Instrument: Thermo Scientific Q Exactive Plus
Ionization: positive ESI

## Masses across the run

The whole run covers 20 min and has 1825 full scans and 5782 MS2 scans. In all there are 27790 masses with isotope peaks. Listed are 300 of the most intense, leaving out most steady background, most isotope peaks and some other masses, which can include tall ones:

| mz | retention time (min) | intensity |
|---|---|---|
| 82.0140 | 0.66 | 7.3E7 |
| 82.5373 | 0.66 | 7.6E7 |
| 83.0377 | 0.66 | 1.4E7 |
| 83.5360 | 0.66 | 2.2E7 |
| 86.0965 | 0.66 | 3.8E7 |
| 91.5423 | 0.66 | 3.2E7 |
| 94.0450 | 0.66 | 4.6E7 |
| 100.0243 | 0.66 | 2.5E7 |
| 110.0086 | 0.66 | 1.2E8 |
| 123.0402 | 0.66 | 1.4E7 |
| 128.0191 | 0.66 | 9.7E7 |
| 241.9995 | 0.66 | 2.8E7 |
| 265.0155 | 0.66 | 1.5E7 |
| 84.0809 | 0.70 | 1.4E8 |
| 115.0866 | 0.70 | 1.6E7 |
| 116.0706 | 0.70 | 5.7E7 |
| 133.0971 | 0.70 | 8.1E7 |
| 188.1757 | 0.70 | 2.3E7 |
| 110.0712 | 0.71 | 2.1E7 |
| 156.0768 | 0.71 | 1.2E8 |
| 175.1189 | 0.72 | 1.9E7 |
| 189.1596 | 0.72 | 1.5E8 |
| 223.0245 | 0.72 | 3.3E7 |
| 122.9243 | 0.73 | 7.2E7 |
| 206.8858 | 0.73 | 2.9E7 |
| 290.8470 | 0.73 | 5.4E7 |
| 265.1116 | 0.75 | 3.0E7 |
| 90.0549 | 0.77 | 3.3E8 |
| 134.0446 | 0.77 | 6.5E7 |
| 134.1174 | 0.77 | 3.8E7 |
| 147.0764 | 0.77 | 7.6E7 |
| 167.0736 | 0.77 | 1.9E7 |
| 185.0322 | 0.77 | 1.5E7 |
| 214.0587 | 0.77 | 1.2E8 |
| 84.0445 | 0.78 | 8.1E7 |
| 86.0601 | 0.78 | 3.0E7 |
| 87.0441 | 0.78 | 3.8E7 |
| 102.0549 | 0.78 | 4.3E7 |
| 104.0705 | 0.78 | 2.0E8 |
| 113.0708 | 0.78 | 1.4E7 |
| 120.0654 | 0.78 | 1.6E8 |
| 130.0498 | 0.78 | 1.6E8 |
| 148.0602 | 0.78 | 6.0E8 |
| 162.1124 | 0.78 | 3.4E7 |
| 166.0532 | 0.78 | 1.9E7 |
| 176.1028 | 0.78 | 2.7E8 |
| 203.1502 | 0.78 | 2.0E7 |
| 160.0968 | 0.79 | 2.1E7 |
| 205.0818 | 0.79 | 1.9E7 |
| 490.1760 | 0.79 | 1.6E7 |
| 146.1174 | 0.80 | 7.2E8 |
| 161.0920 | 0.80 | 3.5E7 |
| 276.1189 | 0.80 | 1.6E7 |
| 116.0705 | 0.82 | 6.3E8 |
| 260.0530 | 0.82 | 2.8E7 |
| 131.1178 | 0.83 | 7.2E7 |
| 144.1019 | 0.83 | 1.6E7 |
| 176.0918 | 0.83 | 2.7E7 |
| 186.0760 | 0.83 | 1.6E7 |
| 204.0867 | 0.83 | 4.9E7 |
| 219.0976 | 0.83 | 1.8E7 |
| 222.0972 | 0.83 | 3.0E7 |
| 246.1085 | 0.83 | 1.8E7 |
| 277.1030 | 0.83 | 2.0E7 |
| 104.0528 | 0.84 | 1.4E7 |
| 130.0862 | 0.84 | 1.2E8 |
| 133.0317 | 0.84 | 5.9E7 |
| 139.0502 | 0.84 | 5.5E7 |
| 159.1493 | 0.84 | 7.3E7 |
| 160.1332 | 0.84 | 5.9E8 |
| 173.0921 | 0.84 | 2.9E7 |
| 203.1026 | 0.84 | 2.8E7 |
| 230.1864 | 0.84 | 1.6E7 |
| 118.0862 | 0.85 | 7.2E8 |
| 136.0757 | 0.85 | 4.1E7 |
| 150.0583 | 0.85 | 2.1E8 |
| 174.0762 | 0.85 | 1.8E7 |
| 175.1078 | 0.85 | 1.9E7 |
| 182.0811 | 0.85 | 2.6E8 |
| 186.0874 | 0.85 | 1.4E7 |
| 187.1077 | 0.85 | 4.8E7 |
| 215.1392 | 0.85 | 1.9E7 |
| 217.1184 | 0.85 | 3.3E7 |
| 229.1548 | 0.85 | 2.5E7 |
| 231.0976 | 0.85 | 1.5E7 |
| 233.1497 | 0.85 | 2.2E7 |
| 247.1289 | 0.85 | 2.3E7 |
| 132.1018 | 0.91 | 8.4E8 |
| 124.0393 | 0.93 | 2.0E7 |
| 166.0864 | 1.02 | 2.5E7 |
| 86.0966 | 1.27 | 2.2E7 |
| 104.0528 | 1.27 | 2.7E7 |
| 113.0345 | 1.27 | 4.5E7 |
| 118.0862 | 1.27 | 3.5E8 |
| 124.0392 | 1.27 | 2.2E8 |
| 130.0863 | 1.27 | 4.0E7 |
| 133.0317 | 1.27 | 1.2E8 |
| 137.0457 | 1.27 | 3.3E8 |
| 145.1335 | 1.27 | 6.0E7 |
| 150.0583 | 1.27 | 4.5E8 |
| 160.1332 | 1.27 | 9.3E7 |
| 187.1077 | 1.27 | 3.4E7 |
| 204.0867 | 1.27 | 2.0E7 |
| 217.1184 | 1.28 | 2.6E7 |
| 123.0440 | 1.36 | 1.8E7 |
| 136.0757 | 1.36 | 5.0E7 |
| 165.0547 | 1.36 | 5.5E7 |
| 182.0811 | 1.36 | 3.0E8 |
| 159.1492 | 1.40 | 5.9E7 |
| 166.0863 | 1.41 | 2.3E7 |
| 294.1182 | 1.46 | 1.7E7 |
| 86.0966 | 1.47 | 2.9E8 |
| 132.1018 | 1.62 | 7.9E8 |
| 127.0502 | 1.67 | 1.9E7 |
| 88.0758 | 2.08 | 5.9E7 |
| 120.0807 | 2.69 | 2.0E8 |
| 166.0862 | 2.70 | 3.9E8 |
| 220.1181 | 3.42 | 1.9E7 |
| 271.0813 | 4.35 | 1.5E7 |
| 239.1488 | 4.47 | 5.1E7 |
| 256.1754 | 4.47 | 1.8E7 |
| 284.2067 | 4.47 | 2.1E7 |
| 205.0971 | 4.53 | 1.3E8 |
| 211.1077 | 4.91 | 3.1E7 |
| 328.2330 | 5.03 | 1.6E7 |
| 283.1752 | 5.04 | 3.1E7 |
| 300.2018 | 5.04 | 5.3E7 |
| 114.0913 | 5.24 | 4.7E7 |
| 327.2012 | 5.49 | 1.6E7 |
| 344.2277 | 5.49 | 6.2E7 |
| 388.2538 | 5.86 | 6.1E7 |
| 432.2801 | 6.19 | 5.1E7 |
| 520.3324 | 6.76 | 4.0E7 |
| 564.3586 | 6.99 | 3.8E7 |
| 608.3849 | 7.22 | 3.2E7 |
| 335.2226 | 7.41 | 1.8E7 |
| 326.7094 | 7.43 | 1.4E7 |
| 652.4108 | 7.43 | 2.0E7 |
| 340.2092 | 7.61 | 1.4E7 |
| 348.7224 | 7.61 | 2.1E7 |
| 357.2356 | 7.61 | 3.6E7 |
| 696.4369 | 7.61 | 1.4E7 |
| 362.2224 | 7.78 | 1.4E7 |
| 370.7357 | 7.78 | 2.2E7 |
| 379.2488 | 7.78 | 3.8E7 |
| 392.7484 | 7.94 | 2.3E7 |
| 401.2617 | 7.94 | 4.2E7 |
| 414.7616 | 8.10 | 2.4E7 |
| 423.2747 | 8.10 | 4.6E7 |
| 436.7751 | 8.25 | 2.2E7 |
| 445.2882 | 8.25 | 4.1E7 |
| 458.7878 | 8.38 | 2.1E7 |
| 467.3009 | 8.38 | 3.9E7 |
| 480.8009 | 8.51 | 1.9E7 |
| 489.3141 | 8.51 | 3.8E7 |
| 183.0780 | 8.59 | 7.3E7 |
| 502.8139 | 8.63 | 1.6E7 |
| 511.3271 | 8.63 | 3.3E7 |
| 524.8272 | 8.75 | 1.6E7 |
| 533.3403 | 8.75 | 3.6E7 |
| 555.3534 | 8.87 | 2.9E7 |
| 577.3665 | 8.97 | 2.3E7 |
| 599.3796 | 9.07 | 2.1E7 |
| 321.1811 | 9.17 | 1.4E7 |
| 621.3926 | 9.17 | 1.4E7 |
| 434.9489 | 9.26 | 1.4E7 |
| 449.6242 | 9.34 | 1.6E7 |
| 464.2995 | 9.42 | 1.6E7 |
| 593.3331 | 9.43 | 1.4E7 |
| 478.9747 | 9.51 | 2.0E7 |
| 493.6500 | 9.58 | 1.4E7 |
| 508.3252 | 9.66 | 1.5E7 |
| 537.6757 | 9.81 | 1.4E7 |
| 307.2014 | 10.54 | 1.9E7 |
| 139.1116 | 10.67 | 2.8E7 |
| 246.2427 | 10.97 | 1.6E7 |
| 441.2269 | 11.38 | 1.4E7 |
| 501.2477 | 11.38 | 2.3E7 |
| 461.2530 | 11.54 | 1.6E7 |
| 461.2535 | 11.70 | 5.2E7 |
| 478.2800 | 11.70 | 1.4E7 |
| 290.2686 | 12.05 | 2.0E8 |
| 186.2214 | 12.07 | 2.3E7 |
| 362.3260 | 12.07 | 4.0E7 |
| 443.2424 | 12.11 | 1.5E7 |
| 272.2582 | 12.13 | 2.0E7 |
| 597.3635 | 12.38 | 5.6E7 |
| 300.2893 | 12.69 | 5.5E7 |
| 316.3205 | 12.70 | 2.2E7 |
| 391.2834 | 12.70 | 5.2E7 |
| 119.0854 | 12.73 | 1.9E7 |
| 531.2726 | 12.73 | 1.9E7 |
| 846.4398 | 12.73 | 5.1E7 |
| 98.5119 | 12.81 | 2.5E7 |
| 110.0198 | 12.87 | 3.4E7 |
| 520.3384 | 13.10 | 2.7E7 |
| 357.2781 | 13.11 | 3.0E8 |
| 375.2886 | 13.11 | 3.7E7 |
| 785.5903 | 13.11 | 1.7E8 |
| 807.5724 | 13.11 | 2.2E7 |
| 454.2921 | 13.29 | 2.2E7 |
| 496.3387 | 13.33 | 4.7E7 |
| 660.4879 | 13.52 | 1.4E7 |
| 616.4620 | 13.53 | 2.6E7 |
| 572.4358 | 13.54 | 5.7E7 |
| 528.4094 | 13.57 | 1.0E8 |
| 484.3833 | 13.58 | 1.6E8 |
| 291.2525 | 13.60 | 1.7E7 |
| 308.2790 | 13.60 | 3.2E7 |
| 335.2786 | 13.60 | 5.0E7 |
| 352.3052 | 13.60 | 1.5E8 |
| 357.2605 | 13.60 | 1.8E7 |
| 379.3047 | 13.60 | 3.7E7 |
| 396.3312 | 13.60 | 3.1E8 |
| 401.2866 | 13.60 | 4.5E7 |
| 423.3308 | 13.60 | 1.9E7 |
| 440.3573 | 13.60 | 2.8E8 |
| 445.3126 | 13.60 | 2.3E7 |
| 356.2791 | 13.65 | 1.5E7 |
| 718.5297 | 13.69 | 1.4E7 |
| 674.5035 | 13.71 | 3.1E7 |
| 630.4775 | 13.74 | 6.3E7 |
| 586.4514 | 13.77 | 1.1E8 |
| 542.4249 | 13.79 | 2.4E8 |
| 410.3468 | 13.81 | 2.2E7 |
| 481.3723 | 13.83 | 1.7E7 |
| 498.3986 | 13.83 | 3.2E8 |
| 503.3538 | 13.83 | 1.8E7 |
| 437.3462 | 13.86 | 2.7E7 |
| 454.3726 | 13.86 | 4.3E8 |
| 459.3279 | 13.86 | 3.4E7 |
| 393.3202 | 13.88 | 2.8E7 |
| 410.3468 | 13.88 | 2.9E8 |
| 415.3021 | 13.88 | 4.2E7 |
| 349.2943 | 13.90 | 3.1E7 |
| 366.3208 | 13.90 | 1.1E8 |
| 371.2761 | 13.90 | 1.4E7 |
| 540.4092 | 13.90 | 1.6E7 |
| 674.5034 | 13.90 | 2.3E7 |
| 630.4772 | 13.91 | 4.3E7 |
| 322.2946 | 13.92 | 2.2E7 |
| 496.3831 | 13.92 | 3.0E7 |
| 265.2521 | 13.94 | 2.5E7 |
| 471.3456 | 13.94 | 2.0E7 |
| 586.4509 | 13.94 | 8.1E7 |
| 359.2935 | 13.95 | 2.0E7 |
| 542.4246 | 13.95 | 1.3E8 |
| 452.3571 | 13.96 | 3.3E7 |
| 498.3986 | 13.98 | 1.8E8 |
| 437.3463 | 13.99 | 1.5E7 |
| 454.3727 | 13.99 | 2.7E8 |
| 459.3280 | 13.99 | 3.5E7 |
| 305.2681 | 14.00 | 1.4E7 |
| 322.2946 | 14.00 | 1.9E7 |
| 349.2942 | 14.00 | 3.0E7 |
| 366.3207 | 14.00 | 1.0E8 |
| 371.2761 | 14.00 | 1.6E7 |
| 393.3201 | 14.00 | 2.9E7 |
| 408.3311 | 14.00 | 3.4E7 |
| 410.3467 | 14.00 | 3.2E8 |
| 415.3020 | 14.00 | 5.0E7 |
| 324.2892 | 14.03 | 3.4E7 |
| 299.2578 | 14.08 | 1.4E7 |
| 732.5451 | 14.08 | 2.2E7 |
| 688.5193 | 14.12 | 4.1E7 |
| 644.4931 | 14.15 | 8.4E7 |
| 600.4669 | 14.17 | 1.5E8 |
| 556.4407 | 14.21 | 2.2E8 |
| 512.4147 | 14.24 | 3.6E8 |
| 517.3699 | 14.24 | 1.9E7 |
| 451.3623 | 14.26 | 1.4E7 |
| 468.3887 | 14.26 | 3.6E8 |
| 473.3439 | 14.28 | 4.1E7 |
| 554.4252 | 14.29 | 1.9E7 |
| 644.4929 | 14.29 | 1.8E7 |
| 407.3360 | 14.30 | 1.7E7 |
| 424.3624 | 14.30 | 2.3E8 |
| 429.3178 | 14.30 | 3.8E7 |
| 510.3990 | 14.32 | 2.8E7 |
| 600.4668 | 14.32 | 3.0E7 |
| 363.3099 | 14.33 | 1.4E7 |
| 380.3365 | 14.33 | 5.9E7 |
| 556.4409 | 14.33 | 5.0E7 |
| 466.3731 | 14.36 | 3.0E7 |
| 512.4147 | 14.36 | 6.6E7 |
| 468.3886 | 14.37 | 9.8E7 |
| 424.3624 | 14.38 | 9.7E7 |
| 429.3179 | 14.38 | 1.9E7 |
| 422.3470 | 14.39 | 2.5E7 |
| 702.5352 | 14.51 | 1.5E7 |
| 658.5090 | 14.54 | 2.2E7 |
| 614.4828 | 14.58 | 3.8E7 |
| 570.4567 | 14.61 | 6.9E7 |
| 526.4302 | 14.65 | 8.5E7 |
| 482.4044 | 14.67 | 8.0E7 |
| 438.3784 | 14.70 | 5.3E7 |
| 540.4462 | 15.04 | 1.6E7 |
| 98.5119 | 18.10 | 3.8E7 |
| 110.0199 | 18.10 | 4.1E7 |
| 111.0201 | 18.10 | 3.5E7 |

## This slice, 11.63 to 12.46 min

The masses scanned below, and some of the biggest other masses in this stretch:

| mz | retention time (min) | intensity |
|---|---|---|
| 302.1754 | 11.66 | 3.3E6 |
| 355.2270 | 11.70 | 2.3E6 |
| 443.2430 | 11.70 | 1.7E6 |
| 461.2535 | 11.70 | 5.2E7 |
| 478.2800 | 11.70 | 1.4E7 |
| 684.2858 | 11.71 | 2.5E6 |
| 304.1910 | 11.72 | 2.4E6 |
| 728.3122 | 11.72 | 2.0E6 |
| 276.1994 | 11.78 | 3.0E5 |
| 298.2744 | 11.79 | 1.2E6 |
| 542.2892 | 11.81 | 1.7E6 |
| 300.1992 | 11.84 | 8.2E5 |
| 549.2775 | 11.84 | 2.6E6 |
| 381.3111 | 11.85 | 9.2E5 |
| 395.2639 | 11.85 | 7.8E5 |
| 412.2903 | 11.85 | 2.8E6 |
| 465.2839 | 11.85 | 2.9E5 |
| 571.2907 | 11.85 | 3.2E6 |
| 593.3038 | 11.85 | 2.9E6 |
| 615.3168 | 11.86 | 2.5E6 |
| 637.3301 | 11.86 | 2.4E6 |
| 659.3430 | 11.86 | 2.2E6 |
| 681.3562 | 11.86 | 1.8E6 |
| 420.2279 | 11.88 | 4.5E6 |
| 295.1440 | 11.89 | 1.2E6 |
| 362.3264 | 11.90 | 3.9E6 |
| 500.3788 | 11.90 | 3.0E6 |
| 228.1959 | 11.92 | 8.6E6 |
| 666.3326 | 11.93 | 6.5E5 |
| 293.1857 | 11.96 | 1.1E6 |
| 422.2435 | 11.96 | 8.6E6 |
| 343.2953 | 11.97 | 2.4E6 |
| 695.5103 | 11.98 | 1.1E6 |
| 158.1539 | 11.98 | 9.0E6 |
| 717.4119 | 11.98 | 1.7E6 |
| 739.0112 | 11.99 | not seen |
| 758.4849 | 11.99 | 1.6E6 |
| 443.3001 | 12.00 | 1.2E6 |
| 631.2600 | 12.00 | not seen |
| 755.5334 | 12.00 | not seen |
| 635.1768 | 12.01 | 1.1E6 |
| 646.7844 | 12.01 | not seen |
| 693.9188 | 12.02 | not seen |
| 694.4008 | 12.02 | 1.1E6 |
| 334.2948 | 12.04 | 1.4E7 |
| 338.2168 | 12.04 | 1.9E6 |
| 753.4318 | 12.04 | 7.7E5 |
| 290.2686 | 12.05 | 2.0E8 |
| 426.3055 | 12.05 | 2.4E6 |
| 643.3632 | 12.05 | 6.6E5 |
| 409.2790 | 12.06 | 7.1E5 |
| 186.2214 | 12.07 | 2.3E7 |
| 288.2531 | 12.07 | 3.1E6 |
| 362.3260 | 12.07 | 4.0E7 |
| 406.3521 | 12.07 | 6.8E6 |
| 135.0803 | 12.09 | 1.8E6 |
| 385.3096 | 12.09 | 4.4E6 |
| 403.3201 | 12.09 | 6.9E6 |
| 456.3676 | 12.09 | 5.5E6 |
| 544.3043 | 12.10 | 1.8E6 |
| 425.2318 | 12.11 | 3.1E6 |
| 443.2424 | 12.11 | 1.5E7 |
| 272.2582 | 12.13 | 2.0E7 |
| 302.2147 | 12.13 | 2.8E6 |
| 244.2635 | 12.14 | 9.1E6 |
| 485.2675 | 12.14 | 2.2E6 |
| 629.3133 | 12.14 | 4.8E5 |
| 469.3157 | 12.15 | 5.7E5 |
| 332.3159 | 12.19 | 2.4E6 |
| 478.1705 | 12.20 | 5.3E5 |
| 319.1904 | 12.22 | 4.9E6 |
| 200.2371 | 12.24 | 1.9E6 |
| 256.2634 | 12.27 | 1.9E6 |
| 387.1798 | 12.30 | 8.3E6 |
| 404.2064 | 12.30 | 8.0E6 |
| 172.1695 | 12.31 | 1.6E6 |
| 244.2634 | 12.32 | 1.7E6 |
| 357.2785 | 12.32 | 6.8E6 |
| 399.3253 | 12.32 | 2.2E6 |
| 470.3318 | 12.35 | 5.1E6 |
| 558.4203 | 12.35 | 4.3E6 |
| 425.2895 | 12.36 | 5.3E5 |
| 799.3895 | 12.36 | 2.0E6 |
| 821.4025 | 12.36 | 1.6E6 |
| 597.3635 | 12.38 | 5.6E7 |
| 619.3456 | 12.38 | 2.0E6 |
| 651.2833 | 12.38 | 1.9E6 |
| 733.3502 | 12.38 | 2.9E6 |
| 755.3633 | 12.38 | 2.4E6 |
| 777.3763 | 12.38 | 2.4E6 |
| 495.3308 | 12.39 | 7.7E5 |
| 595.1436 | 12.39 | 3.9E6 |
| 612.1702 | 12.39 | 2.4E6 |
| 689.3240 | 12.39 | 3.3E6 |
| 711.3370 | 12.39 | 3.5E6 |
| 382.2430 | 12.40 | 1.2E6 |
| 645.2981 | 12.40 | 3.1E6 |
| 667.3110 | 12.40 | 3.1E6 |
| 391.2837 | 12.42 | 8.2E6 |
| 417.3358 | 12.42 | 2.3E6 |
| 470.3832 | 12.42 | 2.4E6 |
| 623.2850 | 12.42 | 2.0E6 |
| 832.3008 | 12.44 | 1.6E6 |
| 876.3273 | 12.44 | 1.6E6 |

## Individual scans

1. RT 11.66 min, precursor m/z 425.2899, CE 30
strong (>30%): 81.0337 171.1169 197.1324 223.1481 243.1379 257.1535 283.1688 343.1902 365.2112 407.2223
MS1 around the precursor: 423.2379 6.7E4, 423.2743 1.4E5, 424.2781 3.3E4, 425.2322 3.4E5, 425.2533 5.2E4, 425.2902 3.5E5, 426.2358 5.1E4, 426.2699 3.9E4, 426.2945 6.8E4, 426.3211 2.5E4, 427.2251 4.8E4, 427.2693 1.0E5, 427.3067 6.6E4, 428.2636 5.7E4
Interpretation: Low-mass fragments fit 171.1169 C13H15+, 81.0337 C5H5O+. The spectrum may be mixed.

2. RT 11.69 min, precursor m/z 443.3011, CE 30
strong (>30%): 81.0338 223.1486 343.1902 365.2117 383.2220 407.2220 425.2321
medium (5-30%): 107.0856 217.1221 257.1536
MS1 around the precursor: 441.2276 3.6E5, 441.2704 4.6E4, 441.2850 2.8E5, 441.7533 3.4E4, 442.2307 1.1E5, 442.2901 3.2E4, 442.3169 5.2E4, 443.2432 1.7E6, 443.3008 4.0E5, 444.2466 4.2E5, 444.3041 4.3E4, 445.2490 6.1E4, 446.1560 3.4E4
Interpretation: Low-mass fragments fit 107.0856 C8H11+, 81.0338 C5H5O+. The spectrum may be mixed.

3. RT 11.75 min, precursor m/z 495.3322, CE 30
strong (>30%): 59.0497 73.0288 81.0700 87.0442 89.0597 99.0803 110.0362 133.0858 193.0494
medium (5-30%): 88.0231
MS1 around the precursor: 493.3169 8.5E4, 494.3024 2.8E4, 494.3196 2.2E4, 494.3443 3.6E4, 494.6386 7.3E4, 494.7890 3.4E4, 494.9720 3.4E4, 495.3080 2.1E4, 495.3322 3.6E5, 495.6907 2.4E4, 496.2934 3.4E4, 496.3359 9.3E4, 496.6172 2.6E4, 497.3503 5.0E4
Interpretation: Tentative composition C28H47O7+. Estimated probability 0.55.
Peak assignments: 59.0497 C3H7O+; 73.0288 C3H5O2+; 81.0700 C6H9+; 87.0442 C4H7O2+; 99.0803 C6H11O+; 110.0362 C6H6O2+•; 193.0494 C10H9O4+

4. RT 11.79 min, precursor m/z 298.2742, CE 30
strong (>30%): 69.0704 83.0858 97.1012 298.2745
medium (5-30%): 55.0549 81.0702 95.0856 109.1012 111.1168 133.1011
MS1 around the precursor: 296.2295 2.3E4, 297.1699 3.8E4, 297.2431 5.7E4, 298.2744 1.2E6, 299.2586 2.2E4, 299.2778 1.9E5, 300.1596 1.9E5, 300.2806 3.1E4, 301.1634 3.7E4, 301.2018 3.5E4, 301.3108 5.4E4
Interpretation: Composition C18H36NO2+; not identified further. Estimated probability 1.00.
Peak assignments: 55.0549 C4H7+; 69.0704 C5H9+; 81.0702 C6H9+; 83.0858 C6H11+; 95.0856 C7H11+; 97.1012 C7H13+; 109.1012 C8H13+; 111.1168 C8H15+; 298.2745 precursor

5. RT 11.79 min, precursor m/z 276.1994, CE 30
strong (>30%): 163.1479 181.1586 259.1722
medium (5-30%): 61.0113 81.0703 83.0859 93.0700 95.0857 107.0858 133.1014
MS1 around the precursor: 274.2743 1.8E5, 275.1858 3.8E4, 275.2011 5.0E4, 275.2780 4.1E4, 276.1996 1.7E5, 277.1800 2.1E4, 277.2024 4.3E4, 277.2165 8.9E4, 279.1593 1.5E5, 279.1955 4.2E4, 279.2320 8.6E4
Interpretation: Mass differences fit NH3 to 259.1722. Candidate ion formulas, none certain: C14H30NO2S+ 0.75. The first would be C14H29NO2S as [M+H]+. Under C14H30NO2S+: assigned ions: 259.1722 C14H27O2S+, 181.1586 C12H21O+, 163.1479 C12H19+, 107.0858 C8H11+, 95.0857 C7H11+, 93.0700 C7H9+, 83.0859 C6H11+, 81.0703 C6H9+, 61.0113 C2H5S+.

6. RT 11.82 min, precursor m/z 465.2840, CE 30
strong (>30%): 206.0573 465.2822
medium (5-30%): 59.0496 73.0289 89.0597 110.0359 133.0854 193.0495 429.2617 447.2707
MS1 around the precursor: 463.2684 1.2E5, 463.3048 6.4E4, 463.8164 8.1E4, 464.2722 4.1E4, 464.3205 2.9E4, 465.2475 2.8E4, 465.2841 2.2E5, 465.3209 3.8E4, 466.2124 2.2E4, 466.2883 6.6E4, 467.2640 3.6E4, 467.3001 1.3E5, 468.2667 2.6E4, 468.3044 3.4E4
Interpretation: Mass differences fit 2 H2O to 429.2617. Low-mass fragments fit 89.0597 C4H9O2+, 73.0289 C3H5O2+, 59.0496 C3H7O+. Possible markers: 89.0597 (polyethylene glycol unit). Candidate ion formulas, none certain: C24H42NaO7+ 0.32.

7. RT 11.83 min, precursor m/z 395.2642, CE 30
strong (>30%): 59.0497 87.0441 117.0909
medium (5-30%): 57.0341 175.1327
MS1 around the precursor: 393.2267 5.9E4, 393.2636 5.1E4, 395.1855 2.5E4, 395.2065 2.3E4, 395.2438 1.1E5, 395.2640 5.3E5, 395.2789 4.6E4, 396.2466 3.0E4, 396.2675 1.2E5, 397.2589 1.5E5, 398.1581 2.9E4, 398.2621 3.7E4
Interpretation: Tentative composition C19H39O8+. Estimated probability 0.79.
Peak assignments: 57.0341 C3H5O+; 59.0497 C3H7O+; 87.0441 C4H7O2+; 117.0909 C6H13O2+; 175.1327 C9H19O3+

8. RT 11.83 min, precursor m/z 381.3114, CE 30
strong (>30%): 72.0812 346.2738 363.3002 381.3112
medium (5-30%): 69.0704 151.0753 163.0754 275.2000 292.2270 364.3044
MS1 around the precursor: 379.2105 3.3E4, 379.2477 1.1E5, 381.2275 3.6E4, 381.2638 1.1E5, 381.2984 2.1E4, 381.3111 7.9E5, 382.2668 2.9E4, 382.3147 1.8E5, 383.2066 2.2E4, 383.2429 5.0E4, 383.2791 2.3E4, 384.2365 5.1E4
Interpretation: Likely formula C22H40N2O3 ([M+H]+, ion C22H41N2O3+). Estimated probability 0.93.
Peak assignments: 69.0704 C5H9+; 72.0812 C4H10N+; 151.0753 C9H11O2+; 163.0754 C10H11O2+; 292.2270 C18H30NO2+ (C4H11NO lost); 346.2738 C22H36NO2+ (H2O + NH3 lost); 363.3002 C22H39N2O2+ (H2O lost); 381.3112 precursor

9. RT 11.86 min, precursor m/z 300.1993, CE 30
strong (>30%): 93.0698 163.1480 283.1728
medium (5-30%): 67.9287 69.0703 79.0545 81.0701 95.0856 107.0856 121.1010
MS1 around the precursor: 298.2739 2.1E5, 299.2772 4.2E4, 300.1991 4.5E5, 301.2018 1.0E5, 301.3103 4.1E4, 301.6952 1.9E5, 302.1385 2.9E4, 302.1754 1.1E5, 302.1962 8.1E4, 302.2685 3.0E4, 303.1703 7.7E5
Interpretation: Composition C16H30NO2S+; not identified further. Estimated probability 0.93.
Peak assignments: 69.0703 C5H9+; 79.0545 C6H7+; 81.0701 C6H9+; 93.0698 C7H9+; 95.0856 C7H11+; 107.0856 C8H11+; 121.1010 C9H13+; 163.1480 C12H19+; 283.1728 C16H27O2S+ (NH3 lost)

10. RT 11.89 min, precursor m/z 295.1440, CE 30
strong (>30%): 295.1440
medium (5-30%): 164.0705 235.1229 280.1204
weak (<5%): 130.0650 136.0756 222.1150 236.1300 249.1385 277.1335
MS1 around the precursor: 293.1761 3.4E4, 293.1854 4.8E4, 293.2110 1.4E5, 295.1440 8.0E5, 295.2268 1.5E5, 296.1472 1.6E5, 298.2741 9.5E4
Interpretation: Composition C18H19N2O2+; not identified further. Estimated probability 0.99.
Peak assignments: 130.0650 C9H8N+; 136.0756 C8H10NO+; 164.0705 C9H10NO2+; 222.1150 C15H14N2+•; 235.1229 C16H15N2+ (C2H4O2 lost); 236.1300 C16H16N2+•; 249.1385 C17H17N2+ (CH2O2 lost); 277.1335 C18H17N2O+ (H2O lost); 280.1204 C17H16N2O2+•; 295.1440 precursor

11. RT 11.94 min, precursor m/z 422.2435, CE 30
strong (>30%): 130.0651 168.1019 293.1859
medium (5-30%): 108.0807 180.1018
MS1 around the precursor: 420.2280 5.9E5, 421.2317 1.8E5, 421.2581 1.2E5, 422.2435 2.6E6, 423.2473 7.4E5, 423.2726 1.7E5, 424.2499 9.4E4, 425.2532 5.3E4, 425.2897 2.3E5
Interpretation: Likely formula C25H31N3O3 ([M+H]+, ion C25H32N3O3+). Estimated probability 0.90.
Peak assignments: 108.0807 C7H10N+; 130.0651 C9H8N+; 168.1019 C9H14NO2+; 180.1018 C10H14NO2+; 293.1859 C16H25N2O3+

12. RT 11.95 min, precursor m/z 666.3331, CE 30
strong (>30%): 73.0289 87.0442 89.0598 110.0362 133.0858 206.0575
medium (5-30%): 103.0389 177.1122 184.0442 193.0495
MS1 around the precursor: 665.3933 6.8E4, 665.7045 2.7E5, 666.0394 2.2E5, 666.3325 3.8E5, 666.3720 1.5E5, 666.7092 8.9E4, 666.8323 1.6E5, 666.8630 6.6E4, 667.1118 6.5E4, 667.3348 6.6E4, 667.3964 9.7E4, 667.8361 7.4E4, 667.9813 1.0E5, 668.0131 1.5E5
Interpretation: Composition C30H52NO15+; not identified further. Estimated probability 0.96.
Peak assignments: 73.0289 C3H5O2+; 87.0442 C4H7O2+; 89.0598 C4H9O2+; 103.0389 C4H7O3+; 110.0362 C6H6O2+•; 177.1122 C8H17O4+; 184.0442 C4H10NO7+; 193.0495 C10H9O4+; 206.0575 C11H10O4+•

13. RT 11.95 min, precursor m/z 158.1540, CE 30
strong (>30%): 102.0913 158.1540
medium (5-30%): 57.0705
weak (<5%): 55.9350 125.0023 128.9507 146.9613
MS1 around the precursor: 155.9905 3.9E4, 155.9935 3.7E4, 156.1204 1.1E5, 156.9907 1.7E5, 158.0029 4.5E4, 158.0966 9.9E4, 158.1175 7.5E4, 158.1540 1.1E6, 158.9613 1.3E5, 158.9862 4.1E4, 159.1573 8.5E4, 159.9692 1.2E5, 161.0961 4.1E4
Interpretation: Likely formula C9H19NO ([M+H]+, ion C9H20NO+). Estimated probability 0.96.
Peak assignments: 57.0705 C4H9+; 102.0913 C5H12NO+ (C4H8 lost); 158.1540 precursor

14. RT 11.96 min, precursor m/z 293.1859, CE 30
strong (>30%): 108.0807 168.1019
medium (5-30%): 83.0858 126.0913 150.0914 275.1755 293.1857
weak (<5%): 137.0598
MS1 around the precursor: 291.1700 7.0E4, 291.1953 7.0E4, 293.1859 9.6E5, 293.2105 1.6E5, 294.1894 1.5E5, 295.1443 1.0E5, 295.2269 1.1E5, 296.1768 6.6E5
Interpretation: Comes out with scan 11, which has this ion among its fragments, so it may be a piece broken off in the ion source. Without that clue: Composition C16H25N2O3+; not identified further. Estimated probability 0.98.
Peak assignments: 83.0858 C6H11+; 108.0807 C7H10N+; 126.0913 C7H12NO+; 137.0598 C8H9O2+; 150.0914 C9H12NO+; 168.1019 C9H14NO2+; 275.1755 C16H23N2O2+ (H2O lost); 293.1857 precursor

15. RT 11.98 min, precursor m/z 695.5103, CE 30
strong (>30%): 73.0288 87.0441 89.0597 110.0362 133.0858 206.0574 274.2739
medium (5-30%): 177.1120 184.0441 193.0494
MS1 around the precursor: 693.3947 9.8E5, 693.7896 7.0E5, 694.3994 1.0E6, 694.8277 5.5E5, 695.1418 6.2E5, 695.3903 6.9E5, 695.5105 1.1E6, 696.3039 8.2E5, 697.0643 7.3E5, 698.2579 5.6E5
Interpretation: Low-mass fragments fit 89.0597 C4H9O2+, 87.0441 C4H7O2+, 73.0288 C3H5O2+. Possible markers: 89.0597 (polyethylene glycol unit). The spectrum may be mixed.

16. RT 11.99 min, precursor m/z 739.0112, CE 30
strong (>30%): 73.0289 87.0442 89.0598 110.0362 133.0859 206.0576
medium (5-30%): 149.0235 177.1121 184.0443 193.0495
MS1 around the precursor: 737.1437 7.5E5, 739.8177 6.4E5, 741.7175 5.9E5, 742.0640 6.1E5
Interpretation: Low-mass fragments fit 89.0598 C4H9O2+, 87.0442 C4H7O2+, 73.0289 C3H5O2+. Possible markers: 89.0598 (polyethylene glycol unit).

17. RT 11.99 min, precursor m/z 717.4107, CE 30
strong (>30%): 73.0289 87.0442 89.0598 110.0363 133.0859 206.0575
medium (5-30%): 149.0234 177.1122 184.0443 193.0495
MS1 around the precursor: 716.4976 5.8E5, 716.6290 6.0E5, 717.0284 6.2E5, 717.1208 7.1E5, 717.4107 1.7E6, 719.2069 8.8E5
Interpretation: Low-mass fragments fit 89.0598 C4H9O2+, 87.0442 C4H7O2+, 73.0289 C3H5O2+. Possible markers: 89.0598 (polyethylene glycol unit).

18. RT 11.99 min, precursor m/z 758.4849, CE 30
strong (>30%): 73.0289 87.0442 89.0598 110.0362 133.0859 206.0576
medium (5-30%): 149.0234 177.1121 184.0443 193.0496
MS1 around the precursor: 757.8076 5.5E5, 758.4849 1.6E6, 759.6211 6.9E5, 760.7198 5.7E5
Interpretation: Low-mass fragments fit 89.0598 C4H9O2+, 87.0442 C4H7O2+, 73.0289 C3H5O2+. Possible markers: 89.0598 (polyethylene glycol unit). Candidate ion formulas, none certain: C43H68NO10+ 0.32.

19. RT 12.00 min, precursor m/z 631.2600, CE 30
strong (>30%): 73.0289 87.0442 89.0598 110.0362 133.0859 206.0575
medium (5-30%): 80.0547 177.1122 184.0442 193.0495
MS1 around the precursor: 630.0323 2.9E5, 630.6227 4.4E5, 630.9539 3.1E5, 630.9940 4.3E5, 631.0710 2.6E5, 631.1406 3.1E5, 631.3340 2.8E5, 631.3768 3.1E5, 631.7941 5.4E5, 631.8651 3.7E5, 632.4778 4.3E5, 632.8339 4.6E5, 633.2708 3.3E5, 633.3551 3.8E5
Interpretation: Candidate ion formulas, none certain: C29H43O15+ 0.76. The first would be C29H42O15 as [M+H]+. Under C29H43O15+: fragment formulas: 193.0495 C10H9O4+, 177.1122 C8H17O4+, 89.0598 C4H9O2+, 87.0442 C4H7O2+, 73.0289 C3H5O2+.

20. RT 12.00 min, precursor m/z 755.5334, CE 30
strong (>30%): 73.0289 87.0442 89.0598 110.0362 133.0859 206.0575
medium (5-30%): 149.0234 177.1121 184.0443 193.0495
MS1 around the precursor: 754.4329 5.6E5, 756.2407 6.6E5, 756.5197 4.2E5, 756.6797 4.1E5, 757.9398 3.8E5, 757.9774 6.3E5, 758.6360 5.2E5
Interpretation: Low-mass fragments fit 89.0598 C4H9O2+, 87.0442 C4H7O2+, 73.0289 C3H5O2+. Possible markers: 89.0598 (polyethylene glycol unit).

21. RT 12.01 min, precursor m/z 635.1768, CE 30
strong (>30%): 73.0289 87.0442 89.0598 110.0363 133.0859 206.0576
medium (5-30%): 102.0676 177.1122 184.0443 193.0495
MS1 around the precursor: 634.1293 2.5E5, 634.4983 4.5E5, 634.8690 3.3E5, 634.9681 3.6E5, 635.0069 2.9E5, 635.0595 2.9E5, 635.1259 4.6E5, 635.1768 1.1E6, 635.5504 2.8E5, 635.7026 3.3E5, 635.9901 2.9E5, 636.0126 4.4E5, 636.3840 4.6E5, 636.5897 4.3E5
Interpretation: Candidate ion formulas, none certain: C33H31O13+ 0.52. The first would be C33H30O13 as [M+H]+. Under C33H31O13+: assigned ions: 193.0495 C10H9O4+, 177.1122 C8H17O4+, 89.0598 C4H9O2+, 87.0442 C4H7O2+, 73.0289 C3H5O2+. The spectrum may be mixed.

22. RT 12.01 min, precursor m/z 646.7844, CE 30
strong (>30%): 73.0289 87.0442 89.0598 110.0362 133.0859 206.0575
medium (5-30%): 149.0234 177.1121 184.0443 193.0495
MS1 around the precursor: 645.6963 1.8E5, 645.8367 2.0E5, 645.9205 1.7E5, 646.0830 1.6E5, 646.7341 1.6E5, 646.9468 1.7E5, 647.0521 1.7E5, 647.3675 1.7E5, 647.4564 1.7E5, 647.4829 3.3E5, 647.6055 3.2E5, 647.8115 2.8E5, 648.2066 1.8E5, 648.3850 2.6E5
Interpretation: Low-mass fragments fit 89.0598 C4H9O2+, 87.0442 C4H7O2+, 73.0289 C3H5O2+. Possible markers: 89.0598 (polyethylene glycol unit).

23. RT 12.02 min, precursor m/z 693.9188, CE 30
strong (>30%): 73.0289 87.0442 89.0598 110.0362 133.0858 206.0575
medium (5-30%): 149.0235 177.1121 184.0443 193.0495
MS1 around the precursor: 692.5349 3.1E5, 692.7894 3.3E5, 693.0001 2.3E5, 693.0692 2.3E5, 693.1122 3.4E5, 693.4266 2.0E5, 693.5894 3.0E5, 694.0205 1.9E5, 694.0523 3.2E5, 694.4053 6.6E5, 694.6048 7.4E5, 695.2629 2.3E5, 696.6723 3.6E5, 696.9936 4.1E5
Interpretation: Low-mass fragments fit 89.0598 C4H9O2+, 87.0442 C4H7O2+, 73.0289 C3H5O2+. Possible markers: 89.0598 (polyethylene glycol unit).

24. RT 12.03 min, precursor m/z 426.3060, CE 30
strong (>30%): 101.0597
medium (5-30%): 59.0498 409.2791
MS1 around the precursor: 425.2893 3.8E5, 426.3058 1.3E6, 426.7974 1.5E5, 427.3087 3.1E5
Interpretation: Likely formula C20H40O8 ([M+NH4]+, ion C20H44NO8+). Estimated probability 0.75.
Structure candidates for C20H40O8 [M+NH4]+, most likely first: CC(=O)OCC(C)OCC(C)OCC(C)OCC(C)OCC(C)OCC(C)O (in silico) (0.06); CC(=O)OC(C)COC(C)COC(C)COC(C)COC(C)COC(C)CO (in silico) (0.04); other (0.90)
Peak assignments: 59.0498 C3H7O+; 101.0597 C5H9O2+; 409.2791 C20H41O8+ (NH3 lost)

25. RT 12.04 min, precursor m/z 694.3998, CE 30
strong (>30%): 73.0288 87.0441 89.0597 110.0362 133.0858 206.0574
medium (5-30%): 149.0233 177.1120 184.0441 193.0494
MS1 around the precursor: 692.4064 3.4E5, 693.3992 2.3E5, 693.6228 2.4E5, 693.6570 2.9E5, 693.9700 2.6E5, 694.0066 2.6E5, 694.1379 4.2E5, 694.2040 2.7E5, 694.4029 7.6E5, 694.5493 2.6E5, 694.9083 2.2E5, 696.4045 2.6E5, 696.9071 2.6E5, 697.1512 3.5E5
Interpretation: Tentative composition C33H60NO14+. Estimated probability 0.53. The spectrum may be mixed.
Peak assignments: 73.0288 C3H5O2+; 87.0441 C4H7O2+; 89.0597 C4H9O2+; 110.0362 C6H6O2+•; 149.0233 C8H5O3+; 177.1120 C8H17O4+; 193.0494 C10H9O4+; 206.0574 C11H10O4+•

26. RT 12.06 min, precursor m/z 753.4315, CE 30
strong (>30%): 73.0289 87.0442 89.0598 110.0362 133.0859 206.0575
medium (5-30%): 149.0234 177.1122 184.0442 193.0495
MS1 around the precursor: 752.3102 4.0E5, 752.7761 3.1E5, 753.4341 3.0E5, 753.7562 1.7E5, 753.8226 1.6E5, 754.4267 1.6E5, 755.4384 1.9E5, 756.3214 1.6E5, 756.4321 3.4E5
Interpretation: Low-mass fragments fit 89.0598 C4H9O2+, 87.0442 C4H7O2+, 73.0289 C3H5O2+. Possible markers: 89.0598 (polyethylene glycol unit). The spectrum may be mixed.

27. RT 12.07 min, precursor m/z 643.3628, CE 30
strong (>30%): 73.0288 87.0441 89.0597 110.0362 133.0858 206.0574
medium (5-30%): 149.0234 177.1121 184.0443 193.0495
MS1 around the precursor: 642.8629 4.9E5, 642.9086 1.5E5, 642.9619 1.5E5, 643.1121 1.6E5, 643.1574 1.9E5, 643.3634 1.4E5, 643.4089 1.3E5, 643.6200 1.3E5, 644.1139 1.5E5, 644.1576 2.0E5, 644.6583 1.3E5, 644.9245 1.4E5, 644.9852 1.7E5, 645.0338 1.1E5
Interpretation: Low-mass fragments fit 89.0597 C4H9O2+, 87.0441 C4H7O2+, 73.0288 C3H5O2+. Possible markers: 89.0597 (polyethylene glycol unit). The spectrum may be mixed.

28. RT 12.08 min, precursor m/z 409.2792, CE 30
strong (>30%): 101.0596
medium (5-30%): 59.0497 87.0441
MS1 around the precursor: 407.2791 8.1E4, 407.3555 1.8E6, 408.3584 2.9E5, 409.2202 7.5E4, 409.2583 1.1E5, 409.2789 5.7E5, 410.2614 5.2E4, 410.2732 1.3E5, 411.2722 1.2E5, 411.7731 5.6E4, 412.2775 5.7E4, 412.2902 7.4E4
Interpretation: Comes out with scan 24, and the two masses fit one molecule, C20H40O8, as [M+NH4]+ there and [M+H]+ here. So this ion is probably C20H41O8+.
Structure candidates for C20H40O8 [M+H]+, most likely first: CC(=O)OCC(C)OCC(C)OCC(C)OCC(C)OCC(C)OCC(C)O (in silico) (0.11); CC(=O)OC(C)COC(C)COC(C)COC(C)COC(C)COC(C)CO (in silico) (0.08); other (0.81)
Peak assignments: 59.0497 C3H7O+; 87.0441 C4H7O2+; 101.0596 C5H9O2+

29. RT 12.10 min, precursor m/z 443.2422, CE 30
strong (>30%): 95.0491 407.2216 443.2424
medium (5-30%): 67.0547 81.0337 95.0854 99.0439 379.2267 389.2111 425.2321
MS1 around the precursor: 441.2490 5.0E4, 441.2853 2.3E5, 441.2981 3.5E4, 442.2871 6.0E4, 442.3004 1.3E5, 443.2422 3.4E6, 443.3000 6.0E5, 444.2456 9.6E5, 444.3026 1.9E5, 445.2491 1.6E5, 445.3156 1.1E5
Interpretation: Composition C26H35O6+; not identified further. Estimated probability 1.00.
Peak assignments: 67.0547 C5H7+; 81.0337 C5H5O+; 95.0491 C6H7O+; 95.0854 C7H11+; 99.0439 C5H7O2+; 379.2267 C25H31O3+ (CH2O2 + H2O lost); 389.2111 C26H29O3+ (3 H2O lost); 407.2216 C26H31O4+ (2 H2O lost); 425.2321 C26H33O5+ (H2O lost); 443.2424 precursor

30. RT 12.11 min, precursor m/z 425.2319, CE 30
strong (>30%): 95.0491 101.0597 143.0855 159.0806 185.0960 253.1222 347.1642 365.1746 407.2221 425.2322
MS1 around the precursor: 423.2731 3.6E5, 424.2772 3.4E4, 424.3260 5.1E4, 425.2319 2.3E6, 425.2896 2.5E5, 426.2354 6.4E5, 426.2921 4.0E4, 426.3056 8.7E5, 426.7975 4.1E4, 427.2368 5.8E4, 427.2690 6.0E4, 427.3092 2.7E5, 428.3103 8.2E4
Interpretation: Comes out with scan 29, which has this ion among its fragments, so it may be a piece broken off in the ion source. From this scan alone: Composition C26H33O5+; not identified further. Estimated probability 0.96.
Peak assignments: 95.0491 C6H7O+; 101.0597 C5H9O2+; 143.0855 C11H11+; 159.0806 C11H11O+; 185.0960 C13H13O+; 253.1222 C17H17O2+; 347.1642 C23H23O3+; 365.1746 C23H25O4+ (C3H8O lost); 407.2221 C26H31O4+ (H2O lost); 425.2322 precursor

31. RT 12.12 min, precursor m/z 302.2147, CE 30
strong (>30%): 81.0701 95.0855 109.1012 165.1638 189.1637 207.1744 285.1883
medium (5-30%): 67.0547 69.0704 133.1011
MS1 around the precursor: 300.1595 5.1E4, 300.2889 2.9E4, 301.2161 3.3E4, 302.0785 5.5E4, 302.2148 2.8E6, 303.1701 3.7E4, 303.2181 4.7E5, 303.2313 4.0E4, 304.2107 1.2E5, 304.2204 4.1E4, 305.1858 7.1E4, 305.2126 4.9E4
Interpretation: Composition C16H32NO2S+; not identified further. Estimated probability 0.97.
Peak assignments: 67.0547 C5H7+; 69.0704 C5H9+; 81.0701 C6H9+; 95.0855 C7H11+; 109.1012 C8H13+; 165.1638 C12H21+; 189.1637 C14H21+; 207.1744 C14H23O+; 285.1883 C16H29O2S+ (NH3 lost)

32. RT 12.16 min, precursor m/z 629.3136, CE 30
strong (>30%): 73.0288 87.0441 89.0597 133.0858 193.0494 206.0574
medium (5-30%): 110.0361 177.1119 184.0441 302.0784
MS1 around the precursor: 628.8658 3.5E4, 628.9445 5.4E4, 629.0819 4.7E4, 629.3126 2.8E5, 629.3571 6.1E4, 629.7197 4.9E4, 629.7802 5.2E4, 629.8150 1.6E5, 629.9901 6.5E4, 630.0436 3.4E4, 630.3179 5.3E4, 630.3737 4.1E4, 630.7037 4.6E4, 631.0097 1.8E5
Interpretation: Low-mass fragments fit 89.0597 C4H9O2+, 87.0441 C4H7O2+, 73.0288 C3H5O2+. Possible markers: 89.0597 (polyethylene glycol unit). The spectrum may be mixed.

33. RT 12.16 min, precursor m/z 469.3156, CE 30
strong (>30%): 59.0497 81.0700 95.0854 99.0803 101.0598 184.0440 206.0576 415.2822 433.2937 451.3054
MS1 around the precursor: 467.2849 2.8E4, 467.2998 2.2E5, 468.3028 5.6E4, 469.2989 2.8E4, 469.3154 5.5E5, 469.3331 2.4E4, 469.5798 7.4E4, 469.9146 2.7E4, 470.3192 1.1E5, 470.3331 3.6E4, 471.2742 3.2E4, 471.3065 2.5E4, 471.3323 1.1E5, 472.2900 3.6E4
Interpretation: Mass differences fit H2O to 451.3054, 2 H2O to 433.2937. Low-mass fragments fit 101.0598 C5H9O2+, 99.0803 C6H11O+, 95.0854 C7H11+, 81.0700 C6H9+, 59.0497 C3H7O+.

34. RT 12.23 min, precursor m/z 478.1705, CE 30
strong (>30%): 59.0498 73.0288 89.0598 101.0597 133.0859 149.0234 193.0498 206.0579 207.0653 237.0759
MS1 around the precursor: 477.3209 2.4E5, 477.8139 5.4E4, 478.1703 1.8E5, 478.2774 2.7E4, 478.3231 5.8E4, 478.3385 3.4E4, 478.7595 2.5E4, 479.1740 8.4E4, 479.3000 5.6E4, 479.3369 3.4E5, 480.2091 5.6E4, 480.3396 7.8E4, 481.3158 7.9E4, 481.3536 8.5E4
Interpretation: Tentative composition C23H28NO10+. Estimated probability 0.79. The spectrum may be mixed.
Peak assignments: 59.0498 C3H7O+; 73.0288 C3H5O2+; 89.0598 C4H9O2+; 101.0597 C5H9O2+; 149.0234 C8H5O3+; 193.0498 C10H9O4+; 206.0579 C11H10O4+•; 207.0653 C11H11O4+; 237.0759 C12H13O5+

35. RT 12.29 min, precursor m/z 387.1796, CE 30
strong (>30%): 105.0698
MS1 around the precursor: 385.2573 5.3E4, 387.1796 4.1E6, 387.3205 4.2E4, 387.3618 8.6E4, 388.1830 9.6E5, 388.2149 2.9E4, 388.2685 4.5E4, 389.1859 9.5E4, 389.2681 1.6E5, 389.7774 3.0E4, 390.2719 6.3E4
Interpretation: Composition C22H27O6+; not identified further. Estimated probability 0.99.
Peak assignments: 105.0698 C8H9+

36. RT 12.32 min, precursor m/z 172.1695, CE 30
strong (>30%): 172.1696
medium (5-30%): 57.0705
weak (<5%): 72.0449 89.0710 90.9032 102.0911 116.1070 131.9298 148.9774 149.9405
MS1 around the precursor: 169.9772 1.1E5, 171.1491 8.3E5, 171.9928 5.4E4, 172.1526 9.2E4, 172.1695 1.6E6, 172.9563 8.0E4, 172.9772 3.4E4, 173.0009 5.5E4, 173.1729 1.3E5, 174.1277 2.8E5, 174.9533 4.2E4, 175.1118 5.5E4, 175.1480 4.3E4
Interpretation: Likely formula C10H21NO ([M+H]+, ion C10H22NO+). Estimated probability 0.99.
Structure candidates for C10H21NO [M+H]+, most likely first: N,N-Dimethyloctanamide, CCCCCCCC(=O)N(C)C (0.18); other (0.82)
Peak assignments: 57.0705 C4H9+; 72.0449 C3H6NO+; 102.0911 C5H12NO+ (C5H10 lost); 116.1070 C6H14NO+ (C4H8 lost); 172.1696 precursor

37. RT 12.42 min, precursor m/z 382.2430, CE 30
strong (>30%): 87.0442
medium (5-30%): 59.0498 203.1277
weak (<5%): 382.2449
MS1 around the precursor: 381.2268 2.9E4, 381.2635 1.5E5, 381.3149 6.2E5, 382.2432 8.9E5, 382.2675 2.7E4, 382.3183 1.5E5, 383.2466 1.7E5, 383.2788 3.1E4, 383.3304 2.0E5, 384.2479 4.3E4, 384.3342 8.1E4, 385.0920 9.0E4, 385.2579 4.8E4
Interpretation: Composition C17H36NO8+; not identified further. Estimated probability 0.97.
Peak assignments: 59.0498 C3H7O+; 87.0442 C4H7O2+; 203.1277 C10H19O4+; 382.2449 precursor

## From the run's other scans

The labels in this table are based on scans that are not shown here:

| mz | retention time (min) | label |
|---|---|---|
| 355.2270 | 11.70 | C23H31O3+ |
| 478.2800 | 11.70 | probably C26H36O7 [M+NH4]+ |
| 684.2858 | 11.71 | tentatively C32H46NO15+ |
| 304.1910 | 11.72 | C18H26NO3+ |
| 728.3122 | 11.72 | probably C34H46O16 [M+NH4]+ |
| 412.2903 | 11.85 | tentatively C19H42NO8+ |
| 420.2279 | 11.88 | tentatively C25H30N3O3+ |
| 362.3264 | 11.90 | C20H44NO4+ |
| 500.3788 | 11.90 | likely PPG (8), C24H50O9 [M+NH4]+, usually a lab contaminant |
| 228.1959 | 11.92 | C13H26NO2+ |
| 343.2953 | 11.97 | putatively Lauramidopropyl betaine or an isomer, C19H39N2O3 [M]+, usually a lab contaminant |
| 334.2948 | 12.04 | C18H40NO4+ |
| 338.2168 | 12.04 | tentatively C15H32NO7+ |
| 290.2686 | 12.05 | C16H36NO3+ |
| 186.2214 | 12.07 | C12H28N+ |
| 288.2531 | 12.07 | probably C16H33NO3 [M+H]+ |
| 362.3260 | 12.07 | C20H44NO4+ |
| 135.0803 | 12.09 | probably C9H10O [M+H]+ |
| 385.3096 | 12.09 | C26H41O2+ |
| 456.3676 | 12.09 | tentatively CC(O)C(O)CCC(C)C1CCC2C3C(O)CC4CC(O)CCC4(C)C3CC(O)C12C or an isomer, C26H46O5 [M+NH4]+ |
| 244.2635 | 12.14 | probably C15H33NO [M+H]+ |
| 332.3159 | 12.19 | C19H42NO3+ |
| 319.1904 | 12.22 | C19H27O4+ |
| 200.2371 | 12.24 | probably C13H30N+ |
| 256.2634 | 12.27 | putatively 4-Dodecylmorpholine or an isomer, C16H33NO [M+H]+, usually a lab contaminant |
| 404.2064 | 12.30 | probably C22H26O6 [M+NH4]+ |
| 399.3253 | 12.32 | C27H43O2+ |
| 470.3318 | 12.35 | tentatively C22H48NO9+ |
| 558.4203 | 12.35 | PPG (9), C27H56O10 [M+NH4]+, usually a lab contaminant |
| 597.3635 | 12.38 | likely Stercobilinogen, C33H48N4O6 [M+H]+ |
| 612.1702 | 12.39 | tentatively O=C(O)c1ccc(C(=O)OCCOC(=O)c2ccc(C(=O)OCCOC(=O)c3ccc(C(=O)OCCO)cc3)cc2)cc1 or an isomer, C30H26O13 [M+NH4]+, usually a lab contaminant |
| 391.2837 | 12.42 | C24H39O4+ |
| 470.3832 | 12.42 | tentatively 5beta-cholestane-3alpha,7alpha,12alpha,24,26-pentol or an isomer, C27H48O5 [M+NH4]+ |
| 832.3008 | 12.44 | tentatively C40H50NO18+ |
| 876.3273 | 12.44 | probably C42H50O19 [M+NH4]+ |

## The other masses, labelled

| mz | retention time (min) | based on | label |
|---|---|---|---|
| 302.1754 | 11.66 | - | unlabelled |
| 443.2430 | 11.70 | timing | probably [M+H-H2O]+ of the molecule that gives 478.2800 (C26H36O7) |
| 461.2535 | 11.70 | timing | probably [M+H]+ of the molecule that gives 478.2800 (C26H36O7) |
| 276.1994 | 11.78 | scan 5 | unlabelled |
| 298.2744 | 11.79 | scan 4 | C18H36NO2+ |
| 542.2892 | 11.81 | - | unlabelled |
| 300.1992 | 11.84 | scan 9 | C16H30NO2S+ |
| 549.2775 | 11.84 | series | likely an ethoxylated polymer, in a series with steps of C2H4O |
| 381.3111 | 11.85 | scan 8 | probably C22H40N2O3 [M+H]+ |
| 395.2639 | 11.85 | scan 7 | tentatively C19H39O8+ |
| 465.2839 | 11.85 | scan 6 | unlabelled |
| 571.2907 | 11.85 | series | likely an ethoxylated polymer, in a series with steps of C2H4O |
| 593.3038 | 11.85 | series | likely an ethoxylated polymer, in a series with steps of C2H4O |
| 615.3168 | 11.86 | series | likely an ethoxylated polymer, in a series with steps of C2H4O |
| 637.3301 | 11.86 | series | likely an ethoxylated polymer, in a series with steps of C2H4O |
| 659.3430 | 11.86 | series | likely an ethoxylated polymer, in a series with steps of C2H4O |
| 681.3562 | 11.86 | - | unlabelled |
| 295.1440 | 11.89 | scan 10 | C18H19N2O2+ |
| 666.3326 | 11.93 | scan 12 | C30H52NO15+ |
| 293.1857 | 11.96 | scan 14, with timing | C16H25N2O3+, probably an in-source fragment of the molecule that gives 422.2435 (C25H31N3O3) |
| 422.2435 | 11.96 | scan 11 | probably C25H31N3O3 [M+H]+ |
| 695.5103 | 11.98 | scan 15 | unlabelled |
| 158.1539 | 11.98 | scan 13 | probably C9H19NO [M+H]+ |
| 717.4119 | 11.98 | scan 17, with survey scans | probably an isotope peak of 717.0679 |
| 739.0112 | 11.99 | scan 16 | unlabelled |
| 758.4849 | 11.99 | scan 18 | unlabelled |
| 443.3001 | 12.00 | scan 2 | unlabelled |
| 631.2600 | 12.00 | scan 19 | unlabelled |
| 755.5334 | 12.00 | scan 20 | unlabelled |
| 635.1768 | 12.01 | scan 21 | unlabelled |
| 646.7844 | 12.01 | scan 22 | unlabelled |
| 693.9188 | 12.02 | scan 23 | unlabelled |
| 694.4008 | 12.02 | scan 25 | tentatively C33H60NO14+ (the spectrum may be mixed) |
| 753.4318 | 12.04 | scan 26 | unlabelled |
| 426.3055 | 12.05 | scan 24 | probably C20H40O8 [M+NH4]+ |
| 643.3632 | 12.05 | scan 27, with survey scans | probably an isotope peak of 642.8624 |
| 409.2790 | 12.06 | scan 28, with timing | probably [M+H]+ of the molecule that gives 426.3055 (C20H40O8) |
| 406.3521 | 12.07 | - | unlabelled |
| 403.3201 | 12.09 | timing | probably [M+H-2H2O]+ of the molecule that gives 456.3676 (C26H46O5) |
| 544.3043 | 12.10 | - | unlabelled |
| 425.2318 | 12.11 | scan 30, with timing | C26H33O5+, probably an in-source fragment of the molecule that gives 443.2424 (C26H35O6+) |
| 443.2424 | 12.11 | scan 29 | C26H35O6+ |
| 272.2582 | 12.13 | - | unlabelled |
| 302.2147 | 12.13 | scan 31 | C16H32NO2S+ |
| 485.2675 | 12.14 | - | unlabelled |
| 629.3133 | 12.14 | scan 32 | unlabelled |
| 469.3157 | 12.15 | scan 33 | unlabelled |
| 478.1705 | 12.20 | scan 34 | tentatively C23H28NO10+ (the spectrum may be mixed) |
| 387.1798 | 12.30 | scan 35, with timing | probably [M+H]+ of the molecule that gives 404.2064 (C22H26O6) |
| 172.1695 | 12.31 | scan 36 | probably C10H21NO [M+H]+ |
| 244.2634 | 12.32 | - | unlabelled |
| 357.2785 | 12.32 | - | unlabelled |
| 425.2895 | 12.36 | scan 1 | unlabelled |
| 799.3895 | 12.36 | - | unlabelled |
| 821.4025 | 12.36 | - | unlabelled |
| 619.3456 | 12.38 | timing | probably [M+Na]+ of the molecule that gives 597.3635 (likely Stercobilinogen) |
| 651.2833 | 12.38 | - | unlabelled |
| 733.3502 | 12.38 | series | likely an ethoxylated polymer, in a series with steps of C2H4O |
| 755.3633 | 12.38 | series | likely an ethoxylated polymer, in a series with steps of C2H4O |
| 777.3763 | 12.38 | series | likely an ethoxylated polymer, in a series with steps of C2H4O |
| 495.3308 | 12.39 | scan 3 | tentatively C28H47O7+ |
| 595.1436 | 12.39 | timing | probably [M+H]+ of the molecule that gives 612.1702 (C30H26O13), usually a lab contaminant |
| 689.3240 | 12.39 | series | likely an ethoxylated polymer, in a series with steps of C2H4O |
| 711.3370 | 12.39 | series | likely an ethoxylated polymer, in a series with steps of C2H4O |
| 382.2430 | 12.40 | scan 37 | C17H36NO8+ |
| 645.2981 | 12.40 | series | likely an ethoxylated polymer, in a series with steps of C2H4O |
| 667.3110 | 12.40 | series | likely an ethoxylated polymer, in a series with steps of C2H4O |
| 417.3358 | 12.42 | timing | probably [M+H-2H2O]+ of the molecule that gives 470.3832 (C27H48O5) |
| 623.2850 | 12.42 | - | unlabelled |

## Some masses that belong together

- At 11.70 min, 3 masses probably come from one molecule, C26H36O7: 478.2800 [M+NH4]+, 461.2535 [M+H]+ and 443.2430 [M+H-H2O]+.
- At 11.96 min, 2 masses probably come from one molecule, C25H31N3O3: 422.2435 [M+H]+ and 293.1857 fragment.
- At 12.05 min, 2 masses probably come from one molecule, C20H40O8: 426.3055 [M+NH4]+ and 409.2790 [M+H]+.
- At 12.09 min, 2 masses probably come from one molecule, tentatively CC(O)C(O)CCC(C)C1CCC2C3C(O)CC4CC(O)CCC4(C)C3CC(O)C12C or an isomer (C26H46O5): 456.3676 [M+NH4]+ and 403.3201 [M+H-2H2O]+.
- At 12.30 min, 2 masses probably come from one molecule, C22H26O6: 404.2064 [M+NH4]+ and 387.1798 [M+H]+.
- At 12.38 min, 2 masses probably come from one molecule, likely Stercobilinogen (C33H48N4O6): 597.3635 [M+H]+ and 619.3456 [M+Na]+.
- At 12.39 min, 2 masses probably come from one molecule, tentatively O=C(O)c1ccc(C(=O)OCCOC(=O)c2ccc(C(=O)OCCOC(=O)c3ccc(C(=O)OCCO)cc3)cc2)cc1 or an isomer (C30H26O13), usually a lab contaminant: 612.1702 [M+NH4]+ and 595.1436 [M+H]+.
- At 12.42 min, 2 masses probably come from one molecule, tentatively 5beta-cholestane-3alpha,7alpha,12alpha,24,26-pentol or an isomer (C27H48O5): 470.3832 [M+NH4]+ and 417.3358 [M+H-2H2O]+.